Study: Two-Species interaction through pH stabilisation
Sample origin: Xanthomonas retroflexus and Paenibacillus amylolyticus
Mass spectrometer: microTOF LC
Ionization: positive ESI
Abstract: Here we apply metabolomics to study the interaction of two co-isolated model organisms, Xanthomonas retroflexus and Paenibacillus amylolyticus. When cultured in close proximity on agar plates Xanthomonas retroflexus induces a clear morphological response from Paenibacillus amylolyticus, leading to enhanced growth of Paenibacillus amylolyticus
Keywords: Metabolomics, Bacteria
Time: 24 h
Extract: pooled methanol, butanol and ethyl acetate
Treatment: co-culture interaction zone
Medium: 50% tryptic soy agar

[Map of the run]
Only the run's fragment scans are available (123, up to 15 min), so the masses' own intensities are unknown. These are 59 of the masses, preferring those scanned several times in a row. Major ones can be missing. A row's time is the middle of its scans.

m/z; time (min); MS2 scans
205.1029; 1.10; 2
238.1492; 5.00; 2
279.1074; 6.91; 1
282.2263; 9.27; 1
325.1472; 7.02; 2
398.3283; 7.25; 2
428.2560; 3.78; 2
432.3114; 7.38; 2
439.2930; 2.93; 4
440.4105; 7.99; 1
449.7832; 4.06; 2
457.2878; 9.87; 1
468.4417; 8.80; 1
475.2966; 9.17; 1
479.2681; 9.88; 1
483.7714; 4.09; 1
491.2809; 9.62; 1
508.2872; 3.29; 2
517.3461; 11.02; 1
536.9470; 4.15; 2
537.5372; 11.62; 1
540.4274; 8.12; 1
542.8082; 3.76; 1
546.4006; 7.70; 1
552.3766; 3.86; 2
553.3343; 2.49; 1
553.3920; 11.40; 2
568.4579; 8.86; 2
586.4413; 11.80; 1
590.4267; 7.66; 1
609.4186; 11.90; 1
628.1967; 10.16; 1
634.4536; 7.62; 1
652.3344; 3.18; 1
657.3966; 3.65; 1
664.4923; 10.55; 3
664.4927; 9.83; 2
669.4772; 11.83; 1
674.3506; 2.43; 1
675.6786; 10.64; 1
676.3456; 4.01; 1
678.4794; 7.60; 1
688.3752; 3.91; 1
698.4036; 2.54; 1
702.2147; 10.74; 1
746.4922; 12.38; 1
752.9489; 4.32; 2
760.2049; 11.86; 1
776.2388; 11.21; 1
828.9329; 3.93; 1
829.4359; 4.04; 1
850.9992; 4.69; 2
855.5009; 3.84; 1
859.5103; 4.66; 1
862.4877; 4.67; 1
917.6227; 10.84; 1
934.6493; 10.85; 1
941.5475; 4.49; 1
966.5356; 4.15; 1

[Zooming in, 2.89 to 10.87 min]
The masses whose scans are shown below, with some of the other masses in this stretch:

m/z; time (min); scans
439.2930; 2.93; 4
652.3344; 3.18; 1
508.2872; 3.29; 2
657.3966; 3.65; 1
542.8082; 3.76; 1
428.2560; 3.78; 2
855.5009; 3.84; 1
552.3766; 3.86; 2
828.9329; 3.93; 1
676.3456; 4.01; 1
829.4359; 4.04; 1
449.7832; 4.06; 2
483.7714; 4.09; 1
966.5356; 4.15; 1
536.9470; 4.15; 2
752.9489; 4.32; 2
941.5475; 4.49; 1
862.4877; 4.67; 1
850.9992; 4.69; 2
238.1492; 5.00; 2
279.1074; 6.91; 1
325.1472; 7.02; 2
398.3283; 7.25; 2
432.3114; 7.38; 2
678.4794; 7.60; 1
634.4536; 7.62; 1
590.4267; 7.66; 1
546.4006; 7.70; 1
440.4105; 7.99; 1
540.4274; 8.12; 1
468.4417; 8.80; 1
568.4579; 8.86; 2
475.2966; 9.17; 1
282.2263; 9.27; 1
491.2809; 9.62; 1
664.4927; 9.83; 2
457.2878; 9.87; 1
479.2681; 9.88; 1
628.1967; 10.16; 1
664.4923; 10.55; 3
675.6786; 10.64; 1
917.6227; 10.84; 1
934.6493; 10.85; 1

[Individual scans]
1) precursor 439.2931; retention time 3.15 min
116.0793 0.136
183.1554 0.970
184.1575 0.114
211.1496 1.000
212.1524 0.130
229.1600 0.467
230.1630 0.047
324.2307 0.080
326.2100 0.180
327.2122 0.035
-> Ion C22H39N4O5+, likely [M+H]+ of C22H38N4O5; structure open. This scan alone may not settle the call.
Peak assignments:
  211.1496 C16H19+
  229.1600 C16H21O+
  324.2307 C17H30N3O3+

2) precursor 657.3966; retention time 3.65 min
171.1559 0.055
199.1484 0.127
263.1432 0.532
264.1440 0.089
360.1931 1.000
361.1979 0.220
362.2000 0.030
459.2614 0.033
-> Likely CC(C)C(N)C(=O)NC(C(=O)NC(C(=O)N1CCCC1C(=O)N1CCCC1C(=O)NC(Cc1ccccc1)C(=O)O)C(C)C)C(C)C or a close isomer (C34H52N6O7, [M+H]+).
Peak assignments:
  199.1484 C15H19+

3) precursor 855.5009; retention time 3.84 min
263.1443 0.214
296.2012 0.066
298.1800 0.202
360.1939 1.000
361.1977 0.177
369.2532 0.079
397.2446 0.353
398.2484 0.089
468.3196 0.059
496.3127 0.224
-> Ion C43H67N8O10+, likely [M+H]+ of C43H66N8O10; structure open.
Peak assignments:
  263.1443 C19H19O+
Structure candidates for C43H66N8O10 [M+H]+, most likely first:
  CC(C)C(NC(=O)C(NC(=O)C1CCCN1C(=O)C(N)C(C)O)C(C)C)C(=O)NC(C(=O)N1CCCC1C(=O)N1CCCC1C(=O)NC(Cc1ccccc1)C(=O)O)C(C)C 0.16
  other 0.84

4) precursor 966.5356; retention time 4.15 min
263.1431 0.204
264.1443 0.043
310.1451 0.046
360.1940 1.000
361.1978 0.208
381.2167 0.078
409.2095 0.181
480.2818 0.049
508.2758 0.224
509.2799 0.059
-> Best ion formula, uncertain: C48H72N9O12+. This scan alone may not settle the call.

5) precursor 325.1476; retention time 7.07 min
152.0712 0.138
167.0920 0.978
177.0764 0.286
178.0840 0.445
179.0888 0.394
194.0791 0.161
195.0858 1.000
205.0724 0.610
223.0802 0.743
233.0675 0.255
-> Best ion formula, uncertain: C20H21O4+. This scan alone may not settle the call. Much of the strong signal is not assigned to this ion.

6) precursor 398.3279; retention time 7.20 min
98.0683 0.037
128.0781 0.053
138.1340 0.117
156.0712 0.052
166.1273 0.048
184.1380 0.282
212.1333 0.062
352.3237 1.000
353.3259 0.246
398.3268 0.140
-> Best ion formula, uncertain: C23H44NO4+.
Peak assignments:
  352.3237 C22H42NO2+
  398.3268 precursor

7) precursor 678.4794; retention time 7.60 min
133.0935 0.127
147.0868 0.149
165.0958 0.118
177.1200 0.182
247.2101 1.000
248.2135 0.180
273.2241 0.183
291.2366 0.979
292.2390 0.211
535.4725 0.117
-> Best ion formula, uncertain: C35H68NO11+. This scan alone may not settle the call.

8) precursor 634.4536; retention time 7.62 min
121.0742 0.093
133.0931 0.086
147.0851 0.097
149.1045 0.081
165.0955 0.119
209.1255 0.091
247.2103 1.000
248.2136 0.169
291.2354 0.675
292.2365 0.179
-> The ion is C33H64NO10+. This scan alone may not settle the call. Much of the strong signal is not assigned to this ion.

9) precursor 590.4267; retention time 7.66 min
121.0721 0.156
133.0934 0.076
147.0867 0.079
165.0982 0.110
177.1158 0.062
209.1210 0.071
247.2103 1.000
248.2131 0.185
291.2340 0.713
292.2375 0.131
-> Best ion formula, uncertain: C31H60NO9+.

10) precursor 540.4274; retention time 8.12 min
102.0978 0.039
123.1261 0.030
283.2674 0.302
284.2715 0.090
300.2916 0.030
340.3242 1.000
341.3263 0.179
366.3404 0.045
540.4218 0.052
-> Ion C31H58NO6+, likely [M+H]+ of C31H57NO6; structure open.
Peak assignments:
  283.2674 C18H35O2+
  340.3242 C21H42NO2+
  366.3404 C23H44NO2+
Structure candidates for C31H57NO6 [M+H]+, most likely first:
  CCCCCCCCCCCCCCCC(=O)OCCN1C(C)(C)CC(OC(=O)CCC(=O)O)CC1(C)C (in silico) 0.23
  other 0.77

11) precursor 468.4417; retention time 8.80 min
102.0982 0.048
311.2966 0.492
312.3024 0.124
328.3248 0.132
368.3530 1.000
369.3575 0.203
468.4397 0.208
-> [M+H]+ of C29H57NO3; a weak lead is CCCCCCCCCCCCCCCCCC(=O)OCCN1C(C)(C)CC(O)CC1(C)C or something close to it.
Peak assignments:
  311.2966 C20H39O2+
  328.3248 C20H42NO2+
  368.3530 C23H46NO2+
  468.4397 precursor

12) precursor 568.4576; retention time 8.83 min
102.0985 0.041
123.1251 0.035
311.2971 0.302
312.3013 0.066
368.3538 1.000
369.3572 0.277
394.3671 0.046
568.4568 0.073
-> Ion C33H62NO6+, likely [M+H]+ of C33H61NO6; structure open.
Peak assignments:
  311.2971 C20H39O2+
  368.3538 C23H46NO2+
  394.3671 C25H48NO2+
  568.4568 precursor
Structure candidates for C33H61NO6 [M+H]+, most likely first:
  CCCCCCCCCCCCCCCCCC(=O)OCCN1C(C)(C)CC(OC(=O)CCC(=O)O)CC1(C)C (in silico) 0.21
  other 0.79

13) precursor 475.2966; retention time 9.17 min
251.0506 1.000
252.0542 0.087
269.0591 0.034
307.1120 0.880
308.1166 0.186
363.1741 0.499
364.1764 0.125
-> Ion C28H44O4P+, likely [M+H]+ of C28H43O4P; structure open. Class: Organic phosphoric acids and derivatives.
Peak assignments:
  307.1120 C16H20O4P+
  363.1741 C20H28O4P+

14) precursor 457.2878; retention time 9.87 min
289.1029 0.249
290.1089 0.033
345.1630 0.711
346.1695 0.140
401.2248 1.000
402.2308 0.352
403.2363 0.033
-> Best ion formula, uncertain: C28H42O3P+.
Peak assignments:
  289.1029 C16H18O3P+
  345.1630 C20H26O3P+
  401.2248 C24H34O3P+
Structure candidates for C28H41O3P [M+H]+, most likely first:
  CC(C)(C)c1cc(C(C)(C)C)c2op(O)oc3c(C(C)(C)C)cc(C(C)(C)C)cc3c2c1 0.27
  other 0.73

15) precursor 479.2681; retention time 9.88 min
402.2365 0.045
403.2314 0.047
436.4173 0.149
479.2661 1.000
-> Best ion formula, uncertain: C28H41NaO3P+. This ion alone may not settle the call.

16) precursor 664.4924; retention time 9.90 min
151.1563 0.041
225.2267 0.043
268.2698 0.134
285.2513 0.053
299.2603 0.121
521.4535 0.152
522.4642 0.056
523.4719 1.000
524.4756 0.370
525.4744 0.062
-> Best ion formula, uncertain: C35H71NO8P+. This scan alone may not settle the call.
Peak assignments:
  299.2603 C18H35O3+
  522.4642 C29H65NO4P+
  523.4719 C33H63O4+

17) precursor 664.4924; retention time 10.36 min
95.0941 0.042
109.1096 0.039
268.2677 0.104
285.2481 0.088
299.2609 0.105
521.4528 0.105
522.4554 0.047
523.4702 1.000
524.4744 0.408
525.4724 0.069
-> Probably PE 30:0, C35H70NO8P, as [M+H]+. This scan alone may not settle the call.
Peak assignments:
  268.2677 C17H34NO+
  299.2609 C18H35O3+

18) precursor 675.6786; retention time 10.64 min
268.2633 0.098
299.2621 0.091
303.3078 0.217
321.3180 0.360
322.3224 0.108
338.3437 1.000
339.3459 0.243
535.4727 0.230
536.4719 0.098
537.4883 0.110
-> Tentatively the lipid FA 22:1 amide (C22H43NO, [2M+H]+). This ion alone may not settle the call.
Peak assignments:
  268.2633 C17H34NO+
  303.3078 C22H39+
  321.3180 C22H41O+
  338.3437 C22H44NO+

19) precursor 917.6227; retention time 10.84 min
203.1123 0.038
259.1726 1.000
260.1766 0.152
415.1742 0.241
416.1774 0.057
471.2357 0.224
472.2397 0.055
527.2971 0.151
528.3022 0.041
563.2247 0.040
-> Likely CC(C)(C)c1cc(CCC(=O)OCC(CO)(COC(=O)CCc2cc(C(C)(C)C)c(O)c(C(C)(C)C)c2)COC(=O)CCc2cc(C(C)(C)C)c(O)c(C(C)(C)C)c2)cc(C(C)(C)C)c1O (C56H84O10, [M+H]+).
Peak assignments:
  259.1726 C17H23O2+
  527.2971 C31H43O7+
Structure candidates for C56H84O10 [M+H]+, most likely first:
  CC(C)(C)c1cc(CCC(=O)OCC(CO)(COC(=O)CCc2cc(C(C)(C)C)c(O)c(C(C)(C)C)c2)COC(=O)CCc2cc(C(C)(C)C)c(O)c(C(C)(C)C)c2)cc(C(C)(C)C)c1O 0.72
  other 0.28

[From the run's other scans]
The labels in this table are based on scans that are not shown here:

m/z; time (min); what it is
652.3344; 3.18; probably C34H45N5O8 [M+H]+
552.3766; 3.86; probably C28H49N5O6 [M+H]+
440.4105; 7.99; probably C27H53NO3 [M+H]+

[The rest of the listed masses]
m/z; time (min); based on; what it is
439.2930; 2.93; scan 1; probably C22H38N4O5 [M+H]+
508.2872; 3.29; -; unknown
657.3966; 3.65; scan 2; likely CC(C)C(N)C(=O)NC(C(=O)NC(C(=O)N1CCCC1C(=O)N1CCCC1C(=O)NC(Cc1ccccc1)C(=O)O)C(C)C)C(C)C or an isomer, C34H52N6O7 [M+H]+
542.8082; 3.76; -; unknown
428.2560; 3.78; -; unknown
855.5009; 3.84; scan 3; probably C43H66N8O10 [M+H]+
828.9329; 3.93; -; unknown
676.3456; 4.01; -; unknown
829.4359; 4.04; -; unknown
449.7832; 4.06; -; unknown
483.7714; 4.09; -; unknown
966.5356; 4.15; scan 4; tentatively C48H72N9O12+
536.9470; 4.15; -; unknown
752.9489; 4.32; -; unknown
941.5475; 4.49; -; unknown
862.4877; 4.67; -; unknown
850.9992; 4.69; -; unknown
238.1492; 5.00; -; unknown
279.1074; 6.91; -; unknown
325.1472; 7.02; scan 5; tentatively C20H21O4+ (the spectrum may be mixed)
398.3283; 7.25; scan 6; tentatively C23H44NO4+
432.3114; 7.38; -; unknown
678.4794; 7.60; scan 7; tentatively C35H68NO11+
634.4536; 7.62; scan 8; probably C33H64NO10+ (the spectrum may be mixed)
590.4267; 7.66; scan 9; tentatively C31H60NO9+
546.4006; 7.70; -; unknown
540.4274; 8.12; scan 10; probably C31H57NO6 [M+H]+
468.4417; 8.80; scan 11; tentatively CCCCCCCCCCCCCCCCCC(=O)OCCN1C(C)(C)CC(O)CC1(C)C or an isomer, C29H57NO3 [M+H]+, usually a lab contaminant
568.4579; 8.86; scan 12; probably C33H61NO6 [M+H]+
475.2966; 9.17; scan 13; probably C28H43O4P [M+H]+
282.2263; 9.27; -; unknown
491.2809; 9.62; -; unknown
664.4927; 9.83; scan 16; tentatively C35H71NO8P+
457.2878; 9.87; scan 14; tentatively C28H42O3P+
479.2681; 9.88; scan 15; tentatively C28H41NaO3P+
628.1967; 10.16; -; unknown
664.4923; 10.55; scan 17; likely PE 30:0, C35H70NO8P [M+H]+
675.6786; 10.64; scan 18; tentatively FA 22:1 amide, C22H43NO [2M+H]+, usually a lab contaminant
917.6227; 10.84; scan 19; likely CC(C)(C)c1cc(CCC(=O)OCC(CO)(COC(=O)CCc2cc(C(C)(C)C)c(O)c(C(C)(C)C)c2)COC(=O)CCc2cc(C(C)(C)C)c(O)c(C(C)(C)C)c2)cc(C(C)(C)C)c1O, C56H84O10 [M+H]+, usually a lab contaminant
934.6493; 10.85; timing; probably [M+NH4]+ of the molecule that gives 917.6227 (C56H84O10), usually a lab contaminant

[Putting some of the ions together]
- At 10.84 min, 2 masses probably come from one molecule, likely CC(C)(C)c1cc(CCC(=O)OCC(CO)(COC(=O)CCc2cc(C(C)(C)C)c(O)c(C(C)(C)C)c2)COC(=O)CCc2cc(C(C)(C)C)c(O)c(C(C)(C)C)c2)cc(C(C)(C)C)c1O (C56H84O10), usually a lab contaminant: 917.6227 [M+H]+ and 934.6493 [M+NH4]+.